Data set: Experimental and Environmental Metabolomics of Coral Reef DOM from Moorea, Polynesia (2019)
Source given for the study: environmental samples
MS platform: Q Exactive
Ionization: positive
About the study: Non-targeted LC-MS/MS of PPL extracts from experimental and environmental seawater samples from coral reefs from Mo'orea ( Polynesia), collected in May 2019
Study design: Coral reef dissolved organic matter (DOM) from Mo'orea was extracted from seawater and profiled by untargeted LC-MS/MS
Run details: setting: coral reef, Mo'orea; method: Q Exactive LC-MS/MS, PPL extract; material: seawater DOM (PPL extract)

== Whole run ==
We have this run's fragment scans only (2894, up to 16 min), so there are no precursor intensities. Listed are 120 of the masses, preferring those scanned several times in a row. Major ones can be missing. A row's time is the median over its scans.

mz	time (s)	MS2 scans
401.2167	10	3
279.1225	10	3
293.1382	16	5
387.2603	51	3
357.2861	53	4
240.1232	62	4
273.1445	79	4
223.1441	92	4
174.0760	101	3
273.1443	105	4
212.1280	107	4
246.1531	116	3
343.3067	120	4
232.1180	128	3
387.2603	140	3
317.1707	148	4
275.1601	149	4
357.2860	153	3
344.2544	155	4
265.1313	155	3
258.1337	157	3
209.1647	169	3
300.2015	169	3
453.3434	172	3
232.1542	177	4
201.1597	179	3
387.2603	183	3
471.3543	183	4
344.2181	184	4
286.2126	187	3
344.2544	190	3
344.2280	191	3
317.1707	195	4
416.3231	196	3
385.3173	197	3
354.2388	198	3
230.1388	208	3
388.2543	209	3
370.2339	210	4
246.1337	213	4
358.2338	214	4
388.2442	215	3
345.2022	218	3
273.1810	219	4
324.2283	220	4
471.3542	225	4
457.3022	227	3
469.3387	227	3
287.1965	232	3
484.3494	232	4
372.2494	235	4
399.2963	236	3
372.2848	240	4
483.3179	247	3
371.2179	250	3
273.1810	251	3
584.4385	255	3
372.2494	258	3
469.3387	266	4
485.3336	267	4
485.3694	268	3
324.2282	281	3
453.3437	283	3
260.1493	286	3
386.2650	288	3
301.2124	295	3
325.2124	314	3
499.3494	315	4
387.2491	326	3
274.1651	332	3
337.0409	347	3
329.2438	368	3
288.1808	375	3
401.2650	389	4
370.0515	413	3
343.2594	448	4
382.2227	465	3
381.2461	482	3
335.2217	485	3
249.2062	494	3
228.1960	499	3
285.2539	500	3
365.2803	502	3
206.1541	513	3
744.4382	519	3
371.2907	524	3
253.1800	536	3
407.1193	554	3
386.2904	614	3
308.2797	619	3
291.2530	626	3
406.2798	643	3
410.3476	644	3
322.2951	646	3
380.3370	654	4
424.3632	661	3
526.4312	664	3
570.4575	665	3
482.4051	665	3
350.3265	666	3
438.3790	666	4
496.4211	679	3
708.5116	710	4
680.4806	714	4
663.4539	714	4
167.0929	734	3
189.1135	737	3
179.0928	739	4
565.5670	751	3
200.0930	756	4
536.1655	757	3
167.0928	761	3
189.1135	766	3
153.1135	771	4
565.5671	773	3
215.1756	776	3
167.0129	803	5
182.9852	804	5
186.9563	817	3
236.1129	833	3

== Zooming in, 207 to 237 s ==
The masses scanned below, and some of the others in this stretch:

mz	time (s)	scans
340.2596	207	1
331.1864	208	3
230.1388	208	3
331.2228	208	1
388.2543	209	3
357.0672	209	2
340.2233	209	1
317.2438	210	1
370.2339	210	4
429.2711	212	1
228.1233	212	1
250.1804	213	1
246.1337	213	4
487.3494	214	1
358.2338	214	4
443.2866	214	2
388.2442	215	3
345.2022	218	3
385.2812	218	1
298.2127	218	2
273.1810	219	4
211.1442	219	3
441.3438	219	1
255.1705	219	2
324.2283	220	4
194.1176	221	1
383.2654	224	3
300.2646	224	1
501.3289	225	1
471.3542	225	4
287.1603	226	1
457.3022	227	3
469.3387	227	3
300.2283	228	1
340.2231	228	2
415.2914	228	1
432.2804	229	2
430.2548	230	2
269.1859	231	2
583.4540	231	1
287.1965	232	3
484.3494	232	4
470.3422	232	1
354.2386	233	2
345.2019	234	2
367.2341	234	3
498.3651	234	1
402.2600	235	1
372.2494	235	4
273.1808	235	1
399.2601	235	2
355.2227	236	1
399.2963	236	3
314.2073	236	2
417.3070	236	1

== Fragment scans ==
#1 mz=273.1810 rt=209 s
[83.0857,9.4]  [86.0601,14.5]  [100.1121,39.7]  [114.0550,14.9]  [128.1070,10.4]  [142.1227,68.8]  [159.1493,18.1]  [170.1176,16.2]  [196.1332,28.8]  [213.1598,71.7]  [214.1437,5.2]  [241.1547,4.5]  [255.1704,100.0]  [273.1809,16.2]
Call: Ion C13H25N2O4+, likely [M+H]+ of C13H24N2O4; structure open. (p = 0.99).
Assigned peaks: 83.0857 C6H11+ | 86.0601 C4H8NO+ | 100.1121 C6H14N+ | 114.0550 C5H8NO2+ | 128.1070 C7H14NO+ | 142.1227 C8H16NO+ | 159.1493 C8H19N2O+ | 170.1176 C9H16NO2+ | 196.1332 C11H18NO2+ loss of C2H7NO2 | 213.1598 C11H21N2O2+ loss of C2H4O2 | 214.1437 C11H20NO3+ loss of C2H5NO | 241.1547 C12H21N2O3+ loss of CH4O | 255.1704 C13H23N2O3+ loss of H2O | 273.1809 C13H25N2O4+ (precursor)
Chance of each structure for C13H24N2O4 [M+H]+: CC(=O)NCCCCCCNC(=O)CCCC(=O)O (in silico) 10% | not listed 90%

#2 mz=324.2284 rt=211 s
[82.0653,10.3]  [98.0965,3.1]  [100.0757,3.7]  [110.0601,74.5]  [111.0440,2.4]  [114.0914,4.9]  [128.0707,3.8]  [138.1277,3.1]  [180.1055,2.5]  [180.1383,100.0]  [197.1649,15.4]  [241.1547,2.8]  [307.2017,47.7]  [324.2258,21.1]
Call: Composition C17H30N3O3+; not identified further. (p = 0.97).
Assigned peaks: 82.0653 C5H8N+ | 110.0601 C6H8NO+ | 114.0914 C6H12NO+ | 180.1383 C11H18NO+ | 197.1649 C11H21N2O+ | 307.2017 C17H27N2O3+ loss of NH3 | 324.2258 C17H30N3O3+ (precursor)

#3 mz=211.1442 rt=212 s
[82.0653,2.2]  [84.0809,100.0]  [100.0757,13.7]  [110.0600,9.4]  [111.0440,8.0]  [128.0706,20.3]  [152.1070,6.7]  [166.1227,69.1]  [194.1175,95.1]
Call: Ion C11H19N2O2+, likely [M+H]+ of C11H18N2O2; structure open. (p = 0.74).
Assigned peaks: 84.0809 C5H10N+ | 100.0757 C5H10NO+ | 110.0600 C6H8NO+ | 111.0440 C6H7O2+ | 152.1070 C9H14NO+ loss of C2H5NO | 166.1227 C10H16NO+ loss of CH3NO | 194.1175 C11H16NO2+ loss of NH3

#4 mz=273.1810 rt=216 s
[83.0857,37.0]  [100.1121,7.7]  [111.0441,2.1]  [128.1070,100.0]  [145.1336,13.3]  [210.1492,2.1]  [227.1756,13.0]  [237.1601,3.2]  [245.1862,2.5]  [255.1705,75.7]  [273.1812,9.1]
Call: Ion C13H25N2O4+, likely [M+H]+ of C13H24N2O4; structure open. (p = 0.91).
Assigned peaks: 83.0857 C6H11+ | 100.1121 C6H14N+ | 128.1070 C7H14NO+ | 145.1336 C7H17N2O+ | 227.1756 C12H23N2O2+ loss of CH2O2 | 255.1705 C13H23N2O3+ loss of H2O | 273.1812 C13H25N2O4+ (precursor)

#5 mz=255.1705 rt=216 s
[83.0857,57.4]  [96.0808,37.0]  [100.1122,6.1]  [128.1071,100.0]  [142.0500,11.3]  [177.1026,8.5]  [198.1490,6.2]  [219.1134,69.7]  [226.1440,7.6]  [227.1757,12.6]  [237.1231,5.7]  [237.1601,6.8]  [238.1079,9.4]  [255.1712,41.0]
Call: Comes out with scan 1, and together they fit one molecule, C13H24N2O4, as [M+H]+ there and [M+H-H2O]+ here. That would make the ion C13H23N2O3+.
Assigned peaks: 83.0857 C6H11+ | 96.0808 C6H10N+ | 100.1122 C6H14N+ | 128.1071 C7H14NO+ | 142.0500 C6H8NO3+ | 177.1026 C10H13N2O+ | 198.1490 C11H20NO2+ loss of C2H3NO | 226.1440 C12H20NO3+ loss of CH3N | 227.1757 C12H23N2O2+ loss of CO | 237.1601 C13H21N2O2+ loss of H2O | 255.1712 C13H23N2O3+ (precursor)

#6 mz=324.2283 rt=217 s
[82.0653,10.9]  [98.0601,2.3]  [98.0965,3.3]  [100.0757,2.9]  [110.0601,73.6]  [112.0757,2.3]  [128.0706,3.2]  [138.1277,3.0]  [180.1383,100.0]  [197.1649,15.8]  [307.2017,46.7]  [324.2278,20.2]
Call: Composition C17H30N3O3+; not identified further. (p = 0.97).
Assigned peaks: 82.0653 C5H8N+ | 110.0601 C6H8NO+ | 180.1383 C11H18NO+ | 197.1649 C11H21N2O+ | 307.2017 C17H27N2O3+ loss of NH3 | 324.2278 C17H30N3O3+ (precursor)

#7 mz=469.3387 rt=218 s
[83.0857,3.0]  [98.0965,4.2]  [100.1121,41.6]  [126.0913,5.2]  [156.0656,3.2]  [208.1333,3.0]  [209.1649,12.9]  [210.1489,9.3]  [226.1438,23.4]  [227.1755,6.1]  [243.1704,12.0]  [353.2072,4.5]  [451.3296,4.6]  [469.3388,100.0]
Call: Ion C24H45N4O5+, likely [M+H]+ of C24H44N4O5; structure open. (p = 0.95). Likely class: Lactams.
Assigned peaks: 83.0857 C6H11+ | 98.0965 C6H12N+ | 100.1121 C6H14N+ | 126.0913 C7H12NO+ | 156.0656 C7H10NO3+ | 208.1333 C12H18NO2+ | 209.1649 C12H21N2O+ | 210.1489 C12H20NO2+ | 226.1438 C12H20NO3+ | 227.1755 C12H23N2O2+ | 243.1704 C12H23N2O3+ | 353.2072 C18H29N2O5+ | 451.3296 C24H43N4O4+ loss of H2O | 469.3388 C24H45N4O5+ (precursor)

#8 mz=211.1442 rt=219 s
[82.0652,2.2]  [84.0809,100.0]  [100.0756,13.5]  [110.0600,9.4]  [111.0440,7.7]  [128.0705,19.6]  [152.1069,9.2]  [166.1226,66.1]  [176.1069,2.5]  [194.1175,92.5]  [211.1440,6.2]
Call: Ion C11H19N2O2+, likely [M+H]+ of C11H18N2O2; structure open. (p = 0.74).
Assigned peaks: 84.0809 C5H10N+ | 100.0756 C5H10NO+ | 110.0600 C6H8NO+ | 111.0440 C6H7O2+ | 152.1069 C9H14NO+ loss of C2H5NO | 166.1226 C10H16NO+ loss of CH3NO | 194.1175 C11H16NO2+ loss of NH3 | 211.1440 C11H19N2O2+ (precursor)

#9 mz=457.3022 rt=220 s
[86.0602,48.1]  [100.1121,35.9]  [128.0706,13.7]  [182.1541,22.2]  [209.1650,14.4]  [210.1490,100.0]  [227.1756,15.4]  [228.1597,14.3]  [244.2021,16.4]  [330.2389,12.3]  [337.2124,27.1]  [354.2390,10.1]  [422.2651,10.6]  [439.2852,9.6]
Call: Ion C22H41N4O6+, likely [M+H]+ of C22H40N4O6; structure open. (p = 0.98).
Assigned peaks: 86.0602 C4H8NO+ | 100.1121 C6H14N+ | 182.1541 C11H20NO+ | 209.1650 C12H21N2O+ | 210.1490 C12H20NO2+ | 227.1756 C12H23N2O2+ | 228.1597 C12H22NO3+ | 244.2021 C12H26N3O2+ | 330.2389 C16H32N3O4+ | 337.2124 C18H29N2O4+ | 354.2390 C18H32N3O4+ | 422.2651 C22H36N3O5+ loss of H2O + NH3
Chance of each structure for C22H40N4O6 [M+H]+: NC(=O)CCCCC(=O)NCCCCCCNC(=O)CCCCC(=O)NCCCC(=O)O (in silico) 16% | not listed 84%

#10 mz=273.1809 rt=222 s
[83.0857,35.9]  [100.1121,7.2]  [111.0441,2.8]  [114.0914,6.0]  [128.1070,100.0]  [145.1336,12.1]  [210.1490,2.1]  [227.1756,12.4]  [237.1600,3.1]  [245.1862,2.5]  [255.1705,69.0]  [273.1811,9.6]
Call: Ion C13H25N2O4+, likely [M+H]+ of C13H24N2O4; structure open. (p = 0.91).
Assigned peaks: 83.0857 C6H11+ | 100.1121 C6H14N+ | 114.0914 C6H12NO+ | 128.1070 C7H14NO+ | 145.1336 C7H17N2O+ | 227.1756 C12H23N2O2+ loss of CH2O2 | 255.1705 C13H23N2O3+ loss of H2O | 273.1811 C13H25N2O4+ (precursor)

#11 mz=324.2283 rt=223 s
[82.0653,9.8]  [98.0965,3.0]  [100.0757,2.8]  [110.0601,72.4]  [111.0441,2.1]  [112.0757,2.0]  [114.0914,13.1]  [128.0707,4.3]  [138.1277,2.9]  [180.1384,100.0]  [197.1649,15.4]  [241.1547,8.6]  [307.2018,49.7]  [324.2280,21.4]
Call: Composition C17H30N3O3+; not identified further. (p = 0.97).
Assigned peaks: 82.0653 C5H8N+ | 110.0601 C6H8NO+ | 114.0914 C6H12NO+ | 180.1384 C11H18NO+ | 197.1649 C11H21N2O+ | 241.1547 C12H21N2O3+ loss of C5H9N | 307.2018 C17H27N2O3+ loss of NH3 | 324.2280 C17H30N3O3+ (precursor)

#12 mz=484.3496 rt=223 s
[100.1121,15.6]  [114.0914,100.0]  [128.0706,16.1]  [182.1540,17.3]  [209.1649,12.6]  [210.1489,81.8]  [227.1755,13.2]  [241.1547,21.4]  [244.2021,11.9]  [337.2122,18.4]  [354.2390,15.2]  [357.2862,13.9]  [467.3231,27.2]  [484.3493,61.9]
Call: Ion C24H46N5O5+, likely [M+H]+ of C24H45N5O5; structure open. (p = 0.98).
Assigned peaks: 100.1121 C6H14N+ | 114.0914 C6H12NO+ | 182.1540 C11H20NO+ | 209.1649 C12H21N2O+ | 210.1489 C12H20NO2+ | 227.1755 C12H23N2O2+ | 241.1547 C12H21N2O3+ | 244.2021 C12H26N3O2+ | 337.2122 C18H29N2O4+ | 354.2390 C18H32N3O4+ | 357.2862 C18H37N4O3+ | 467.3231 C24H43N4O5+ loss of NH3 | 484.3493 C24H46N5O5+ (precursor)

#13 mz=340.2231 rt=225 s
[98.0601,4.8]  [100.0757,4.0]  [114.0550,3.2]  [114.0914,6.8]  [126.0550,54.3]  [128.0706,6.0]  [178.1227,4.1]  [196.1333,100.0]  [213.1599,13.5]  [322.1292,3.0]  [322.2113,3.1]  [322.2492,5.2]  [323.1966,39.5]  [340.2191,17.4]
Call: Composition C17H30N3O4+; not identified further. (p = 0.91).
Assigned peaks: 98.0601 C5H8NO+ | 100.0757 C5H10NO+ | 114.0914 C6H12NO+ | 126.0550 C6H8NO2+ | 178.1227 C11H16NO+ | 196.1333 C11H18NO2+ | 213.1599 C11H21N2O2+ | 323.1966 C17H27N2O4+ loss of NH3

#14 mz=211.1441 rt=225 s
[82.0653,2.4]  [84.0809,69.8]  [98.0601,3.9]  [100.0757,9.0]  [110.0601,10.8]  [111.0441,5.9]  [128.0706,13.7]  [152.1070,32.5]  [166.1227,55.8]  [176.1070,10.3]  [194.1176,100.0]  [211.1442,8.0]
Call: Composition C11H19N2O2+; not identified further. (p = 1.00).
Assigned peaks: 84.0809 C5H10N+ | 100.0757 C5H10NO+ | 110.0601 C6H8NO+ | 111.0441 C6H7O2+ | 152.1070 C9H14NO+ loss of C2H5NO | 166.1227 C10H16NO+ loss of CH3NO | 176.1070 C11H14NO+ loss of H2O + NH3 | 194.1176 C11H16NO2+ loss of NH3 | 211.1442 C11H19N2O2+ (precursor)

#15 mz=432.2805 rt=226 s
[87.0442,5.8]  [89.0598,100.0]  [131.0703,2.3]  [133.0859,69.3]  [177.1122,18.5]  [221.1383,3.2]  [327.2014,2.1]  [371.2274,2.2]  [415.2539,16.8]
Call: [M+NH4]+ of C18H38O10, probably Nonaethylene glycol, OCCOCCOCCOCCOCCOCCOCCOCCOCCO. (p = 0.88). Likely class: Organooxygen compounds.
Assigned peaks: 87.0442 C4H7O2+ | 89.0598 C4H9O2+ (*CCOCCO) | 133.0859 C6H13O3+ (*CCOCCOCCO) | 177.1122 C8H17O4+ (*CCOCCOCCOCCO) | 415.2539 C18H39O10+ loss of NH3
Chance of each structure for C18H38O10 [M+NH4]+: Nonaethylene glycol, OCCOCCOCCOCCOCCOCCOCCOCCOCCO 88% | not listed 12%

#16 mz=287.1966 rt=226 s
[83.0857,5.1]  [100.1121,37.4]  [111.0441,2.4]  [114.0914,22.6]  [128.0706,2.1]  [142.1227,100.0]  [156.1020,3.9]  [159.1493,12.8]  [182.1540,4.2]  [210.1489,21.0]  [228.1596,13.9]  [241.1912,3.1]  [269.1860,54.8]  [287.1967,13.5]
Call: Ion C14H27N2O4+, likely [M+H]+ of C14H26N2O4; structure open. (p = 0.95). Likely class: Fatty Acyls.
Assigned peaks: 83.0857 C6H11+ | 100.1121 C6H14N+ | 114.0914 C6H12NO+ | 142.1227 C8H16NO+ | 159.1493 C8H19N2O+ | 182.1540 C11H20NO+ | 210.1489 C12H20NO2+ loss of C2H7NO2 | 228.1596 C12H22NO3+ loss of C2H5NO | 269.1860 C14H25N2O3+ loss of H2O | 287.1967 C14H27N2O4+ (precursor)
Chance of each structure for C14H26N2O4 [M+H]+: CC(=O)NCCCCCCNC(=O)CCCCC(=O)O (in silico) 23% | not listed 77%

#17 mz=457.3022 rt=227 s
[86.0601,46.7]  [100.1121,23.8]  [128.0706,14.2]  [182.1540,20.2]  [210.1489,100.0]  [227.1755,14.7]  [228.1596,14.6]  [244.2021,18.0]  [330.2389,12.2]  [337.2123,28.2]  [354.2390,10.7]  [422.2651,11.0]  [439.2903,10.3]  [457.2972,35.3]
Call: Ion C22H41N4O6+, likely [M+H]+ of C22H40N4O6; structure open. (p = 0.98).
Assigned peaks: 86.0601 C4H8NO+ | 100.1121 C6H14N+ | 182.1540 C11H20NO+ | 210.1489 C12H20NO2+ | 227.1755 C12H23N2O2+ | 228.1596 C12H22NO3+ | 244.2021 C12H26N3O2+ | 330.2389 C16H32N3O4+ | 337.2123 C18H29N2O4+ | 354.2390 C18H32N3O4+ | 422.2651 C22H36N3O5+ loss of H2O + NH3 | 439.2903 C22H39N4O5+ loss of H2O | 457.2972 C22H41N4O6+ (precursor)
Chance of each structure for C22H40N4O6 [M+H]+: NC(=O)CCCCC(=O)NCCCCCCNC(=O)CCCCC(=O)NCCCC(=O)O (in silico) 16% | not listed 84%

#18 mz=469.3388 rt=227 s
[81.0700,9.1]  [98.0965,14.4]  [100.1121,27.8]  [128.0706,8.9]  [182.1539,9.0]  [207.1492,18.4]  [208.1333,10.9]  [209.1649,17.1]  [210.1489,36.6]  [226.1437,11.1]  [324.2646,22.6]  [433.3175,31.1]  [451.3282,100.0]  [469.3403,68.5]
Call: Ion C24H45N4O5+, likely [M+H]+ of C24H44N4O5; structure open. (p = 0.94).
Assigned peaks: 81.0700 C6H9+ | 98.0965 C6H12N+ | 100.1121 C6H14N+ | 182.1539 C11H20NO+ | 207.1492 C12H19N2O+ | 208.1333 C12H18NO2+ | 209.1649 C12H21N2O+ | 210.1489 C12H20NO2+ | 226.1437 C12H20NO3+ | 324.2646 C18H34N3O2+ | 433.3175 C24H41N4O3+ loss of 2 H2O | 451.3282 C24H43N4O4+ loss of H2O | 469.3403 C24H45N4O5+ (precursor)

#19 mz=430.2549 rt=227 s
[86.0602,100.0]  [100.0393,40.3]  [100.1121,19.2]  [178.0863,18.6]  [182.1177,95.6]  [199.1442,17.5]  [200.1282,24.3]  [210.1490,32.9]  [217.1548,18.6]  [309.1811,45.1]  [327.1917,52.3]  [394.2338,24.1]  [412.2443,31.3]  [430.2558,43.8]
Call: Ion C20H36N3O7+, likely [M+H]+ of C20H35N3O7; structure open. (p = 0.99). Likely class: Carboxylic acids and derivatives.
Assigned peaks: 86.0602 C4H8NO+ | 100.0393 C4H6NO2+ | 100.1121 C6H14N+ | 178.0863 C10H12NO2+ | 182.1177 C10H16NO2+ | 199.1442 C10H19N2O2+ | 200.1282 C10H18NO3+ | 210.1490 C12H20NO2+ | 217.1548 C10H21N2O3+ | 309.1811 C16H25N2O4+ | 327.1917 C16H27N2O5+ | 394.2338 C20H32N3O5+ loss of 2 H2O | 412.2443 C20H34N3O6+ loss of H2O | 430.2558 C20H36N3O7+ (precursor)
Chance of each structure for C20H35N3O7 [M+H]+: O=C(O)CCCNC(=O)CCCCC(=O)NCCCCCCNC(=O)CCC(=O)O (in silico) 17% | not listed 83%

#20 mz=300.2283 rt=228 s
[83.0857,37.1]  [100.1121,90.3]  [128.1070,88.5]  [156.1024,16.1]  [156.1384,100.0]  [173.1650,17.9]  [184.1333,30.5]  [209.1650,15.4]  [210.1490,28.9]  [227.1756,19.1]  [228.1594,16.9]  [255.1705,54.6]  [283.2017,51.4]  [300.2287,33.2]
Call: Ion C15H30N3O3+, likely [M+H]+ of C15H29N3O3; structure open. (p = 0.84).
Assigned peaks: 83.0857 C6H11+ | 100.1121 C6H14N+ | 128.1070 C7H14NO+ | 156.1024 C8H14NO2+ | 156.1384 C9H18NO+ | 173.1650 C9H21N2O+ | 184.1333 C10H18NO2+ | 209.1650 C12H21N2O+ loss of C3H9NO2 | 210.1490 C12H20NO2+ loss of C3H10N2O | 227.1756 C12H23N2O2+ loss of C3H7NO | 228.1594 C12H22NO3+ loss of C3H8N2 | 255.1705 C13H23N2O3+ loss of C2H7N | 283.2017 C15H27N2O3+ loss of NH3 | 300.2287 C15H30N3O3+ (precursor)

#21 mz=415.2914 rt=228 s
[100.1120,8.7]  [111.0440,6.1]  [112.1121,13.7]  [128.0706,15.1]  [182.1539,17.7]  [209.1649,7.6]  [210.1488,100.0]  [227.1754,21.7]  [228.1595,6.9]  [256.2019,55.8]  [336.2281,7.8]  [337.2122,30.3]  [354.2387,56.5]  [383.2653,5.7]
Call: Composition C20H39N4O5+; not identified further. (p = 0.94).
Assigned peaks: 100.1120 C6H14N+ | 111.0440 C6H7O2+ | 112.1121 C7H14N+ | 182.1539 C11H20NO+ | 209.1649 C12H21N2O+ | 210.1488 C12H20NO2+ | 227.1754 C12H23N2O2+ | 228.1595 C12H22NO3+ | 256.2019 C13H26N3O2+ | 336.2281 C18H30N3O3+ | 337.2122 C18H29N2O4+ | 354.2387 C18H32N3O4+ loss of C2H7NO | 383.2653 C19H35N4O4+ loss of CH4O

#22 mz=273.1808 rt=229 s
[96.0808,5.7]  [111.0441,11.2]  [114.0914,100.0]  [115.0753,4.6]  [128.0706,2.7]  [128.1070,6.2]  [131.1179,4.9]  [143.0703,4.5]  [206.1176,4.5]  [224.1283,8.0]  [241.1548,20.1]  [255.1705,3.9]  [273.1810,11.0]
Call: Ion C13H25N2O4+, likely [M+H]+ of C13H24N2O4; structure open. (p = 0.99). Likely class: Fatty Acyls.
Assigned peaks: 96.0808 C6H10N+ | 111.0441 C6H7O2+ | 114.0914 C6H12NO+ | 115.0753 C6H11O2+ | 128.1070 C7H14NO+ | 131.1179 C6H15N2O+ | 143.0703 C7H11O3+ | 206.1176 C12H16NO2+ | 224.1283 C12H18NO3+ | 241.1548 C12H21N2O3+ loss of CH4O | 273.1810 C13H25N2O4+ (precursor)
Chance of each structure for C13H24N2O4 [M+H]+: NC(=O)CCCCCNC(=O)CCCCCC(=O)O (in silico) 7% | COC(=O)CCCCC(=O)NCCCCCC(N)=O (in silico) 5% | not listed 88%

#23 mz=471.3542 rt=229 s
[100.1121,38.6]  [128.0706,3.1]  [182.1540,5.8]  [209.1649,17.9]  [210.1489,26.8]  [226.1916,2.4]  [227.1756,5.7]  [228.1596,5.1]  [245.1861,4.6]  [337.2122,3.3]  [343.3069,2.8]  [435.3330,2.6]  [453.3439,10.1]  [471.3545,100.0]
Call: [M+H]+ of C24H46N4O5; a weak lead is NCCCCCCNC(=O)CCCCC(=O)NCCCCCCNC(=O)CCCCC(=O)O or something close to it. (p = 0.52).
Assigned peaks: 100.1121 C6H14N+ | 182.1540 C11H20NO+ | 209.1649 C12H21N2O+ | 210.1489 C12H20NO2+ | 226.1916 C12H24N3O+ | 227.1756 C12H23N2O2+ | 228.1596 C12H22NO3+ | 245.1861 C12H25N2O3+ | 343.3069 C18H39N4O2+ | 435.3330 C24H43N4O3+ loss of 2 H2O | 453.3439 C24H45N4O4+ loss of H2O | 471.3545 C24H47N4O5+ (precursor)
Chance of each structure for C24H46N4O5 [M+H]+: NCCCCCCNC(=O)CCCCC(=O)NCCCCCCNC(=O)CCCCC(=O)O 40% | not listed 60%

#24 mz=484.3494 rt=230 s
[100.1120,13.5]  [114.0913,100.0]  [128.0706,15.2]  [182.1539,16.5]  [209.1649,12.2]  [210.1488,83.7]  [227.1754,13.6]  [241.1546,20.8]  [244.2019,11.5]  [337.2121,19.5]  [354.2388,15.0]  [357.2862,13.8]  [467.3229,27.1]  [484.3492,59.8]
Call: Ion C24H46N5O5+, likely [M+H]+ of C24H45N5O5; structure open. (p = 0.98).
Assigned peaks: 100.1120 C6H14N+ | 114.0913 C6H12NO+ | 182.1539 C11H20NO+ | 209.1649 C12H21N2O+ | 210.1488 C12H20NO2+ | 227.1754 C12H23N2O2+ | 241.1546 C12H21N2O3+ | 244.2019 C12H26N3O2+ | 337.2121 C18H29N2O4+ | 354.2388 C18H32N3O4+ | 357.2862 C18H37N4O3+ | 467.3229 C24H43N4O5+ loss of NH3 | 484.3492 C24H46N5O5+ (precursor)

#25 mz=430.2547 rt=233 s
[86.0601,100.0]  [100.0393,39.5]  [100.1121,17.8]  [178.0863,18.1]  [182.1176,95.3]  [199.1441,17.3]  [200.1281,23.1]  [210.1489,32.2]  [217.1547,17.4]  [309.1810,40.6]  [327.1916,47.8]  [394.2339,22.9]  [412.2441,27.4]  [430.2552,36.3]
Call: Ion C20H36N3O7+, likely [M+H]+ of C20H35N3O7; structure open. (p = 0.99). Likely class: Carboxylic acids and derivatives.
Assigned peaks: 86.0601 C4H8NO+ | 100.0393 C4H6NO2+ | 100.1121 C6H14N+ | 178.0863 C10H12NO2+ | 182.1176 C10H16NO2+ | 199.1441 C10H19N2O2+ | 200.1281 C10H18NO3+ | 210.1489 C12H20NO2+ | 217.1547 C10H21N2O3+ | 309.1810 C16H25N2O4+ | 327.1916 C16H27N2O5+ | 394.2339 C20H32N3O5+ loss of 2 H2O | 412.2441 C20H34N3O6+ loss of H2O | 430.2552 C20H36N3O7+ (precursor)
Chance of each structure for C20H35N3O7 [M+H]+: O=C(O)CCCNC(=O)CCCCC(=O)NCCCCCCNC(=O)CCC(=O)O (in silico) 17% | not listed 83%

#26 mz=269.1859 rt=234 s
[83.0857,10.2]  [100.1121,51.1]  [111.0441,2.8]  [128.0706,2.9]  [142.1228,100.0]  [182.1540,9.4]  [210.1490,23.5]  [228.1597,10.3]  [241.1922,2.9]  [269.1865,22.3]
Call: Comes out with scan 16, and together they fit one molecule, C14H26N2O4, as [M+H]+ there and [M+H-H2O]+ here. The ion is then C14H25N2O3+.
Assigned peaks: 83.0857 C6H11+ | 100.1121 C6H14N+ | 142.1228 C8H16NO+ | 182.1540 C11H20NO+ loss of C3H5NO2 | 210.1490 C12H20NO2+ loss of C2H5NO | 228.1597 C12H22NO3+ loss of C2H3N | 269.1865 C14H25N2O3+ (precursor)

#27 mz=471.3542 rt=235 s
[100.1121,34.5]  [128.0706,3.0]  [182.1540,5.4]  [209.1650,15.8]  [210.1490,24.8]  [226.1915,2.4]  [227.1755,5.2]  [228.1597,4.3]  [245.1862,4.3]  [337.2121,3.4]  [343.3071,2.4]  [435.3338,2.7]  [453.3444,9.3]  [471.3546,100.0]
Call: [M+H]+ of C24H46N4O5; a weak lead is NCCCCCCNC(=O)CCCCC(=O)NCCCCCCNC(=O)CCCCC(=O)O or something close to it. (p = 0.52).
Assigned peaks: 100.1121 C6H14N+ | 182.1540 C11H20NO+ | 209.1650 C12H21N2O+ | 210.1490 C12H20NO2+ | 226.1915 C12H24N3O+ | 227.1755 C12H23N2O2+ | 228.1597 C12H22NO3+ | 245.1862 C12H25N2O3+ | 343.3071 C18H39N4O2+ | 435.3338 C24H43N4O3+ loss of 2 H2O | 453.3444 C24H45N4O4+ loss of H2O | 471.3546 C24H47N4O5+ (precursor)
Chance of each structure for C24H46N4O5 [M+H]+: NCCCCCCNC(=O)CCCCC(=O)NCCCCCCNC(=O)CCCCC(=O)O 40% | not listed 60%

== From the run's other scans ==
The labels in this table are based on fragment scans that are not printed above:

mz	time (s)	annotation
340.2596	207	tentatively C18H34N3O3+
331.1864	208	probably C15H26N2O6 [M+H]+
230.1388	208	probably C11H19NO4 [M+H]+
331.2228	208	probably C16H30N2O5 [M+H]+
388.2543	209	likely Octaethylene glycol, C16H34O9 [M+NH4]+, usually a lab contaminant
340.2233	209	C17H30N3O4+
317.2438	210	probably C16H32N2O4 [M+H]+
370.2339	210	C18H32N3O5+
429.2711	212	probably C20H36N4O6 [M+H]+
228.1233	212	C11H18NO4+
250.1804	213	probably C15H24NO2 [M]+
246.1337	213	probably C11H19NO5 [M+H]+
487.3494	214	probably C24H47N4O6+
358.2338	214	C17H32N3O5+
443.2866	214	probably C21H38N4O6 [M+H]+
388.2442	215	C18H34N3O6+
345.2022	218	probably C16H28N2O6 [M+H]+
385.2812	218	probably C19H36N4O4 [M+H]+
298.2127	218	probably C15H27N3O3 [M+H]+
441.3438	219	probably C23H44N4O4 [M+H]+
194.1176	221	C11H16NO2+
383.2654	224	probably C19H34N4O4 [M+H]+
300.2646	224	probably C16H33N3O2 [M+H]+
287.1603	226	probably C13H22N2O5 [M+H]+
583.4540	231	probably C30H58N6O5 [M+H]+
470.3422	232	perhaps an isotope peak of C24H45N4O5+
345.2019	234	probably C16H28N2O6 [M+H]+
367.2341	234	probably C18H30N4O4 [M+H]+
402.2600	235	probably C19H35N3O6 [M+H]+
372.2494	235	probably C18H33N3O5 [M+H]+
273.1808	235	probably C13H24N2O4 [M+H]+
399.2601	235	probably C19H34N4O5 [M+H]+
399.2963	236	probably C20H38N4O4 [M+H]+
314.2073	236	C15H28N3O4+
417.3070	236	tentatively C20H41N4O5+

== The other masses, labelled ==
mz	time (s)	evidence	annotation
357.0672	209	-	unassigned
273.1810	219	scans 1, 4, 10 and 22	probably C13H24N2O4 [M+H]+
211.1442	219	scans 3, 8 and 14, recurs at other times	probably C11H18N2O2 [M+H]+ (perhaps background, or a peak's tail)
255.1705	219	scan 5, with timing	probably [M+H-H2O]+ of the molecule that gives 273.1810 (C13H24N2O4)
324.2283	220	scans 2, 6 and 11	C17H30N3O3+
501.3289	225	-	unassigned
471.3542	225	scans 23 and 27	tentatively NCCCCCCNC(=O)CCCCC(=O)NCCCCCCNC(=O)CCCCC(=O)O or an isomer, C24H46N4O5 [M+H]+, usually a lab contaminant
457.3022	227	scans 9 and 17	probably C22H40N4O6 [M+H]+
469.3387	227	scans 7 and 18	probably C24H44N4O5 [M+H]+
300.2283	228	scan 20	probably C15H29N3O3 [M+H]+
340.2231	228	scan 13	C17H30N3O4+
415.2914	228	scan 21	C20H39N4O5+
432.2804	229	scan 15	likely Nonaethylene glycol, C18H38O10 [M+NH4]+, usually a lab contaminant
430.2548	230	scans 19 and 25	probably C20H35N3O7 [M+H]+
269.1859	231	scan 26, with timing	probably [M+H-H2O]+ of the molecule that gives 287.1965 (C14H26N2O4)
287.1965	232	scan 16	probably C14H26N2O4 [M+H]+
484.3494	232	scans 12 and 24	probably C24H45N5O5 [M+H]+
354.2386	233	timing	probably [M+H-H2O]+ of the molecule that gives 372.2494 (C18H33N3O5)
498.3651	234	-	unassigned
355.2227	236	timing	probably [M+H-NH3]+ of the molecule that gives 372.2494 (C18H33N3O5)

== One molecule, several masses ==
- At 219 s, 2 masses probably come from one molecule, C13H24N2O4: 273.1810 [M+H]+ and 255.1705 [M+H-H2O]+.
- At 232 s, 2 masses probably come from one molecule, C14H26N2O4: 287.1965 [M+H]+ and 269.1859 [M+H-H2O]+.
- At 235 s, 3 masses probably come from one molecule, C18H33N3O5: 372.2494 [M+H]+, 354.2386 [M+H-H2O]+ and 355.2227 [M+H-NH3]+.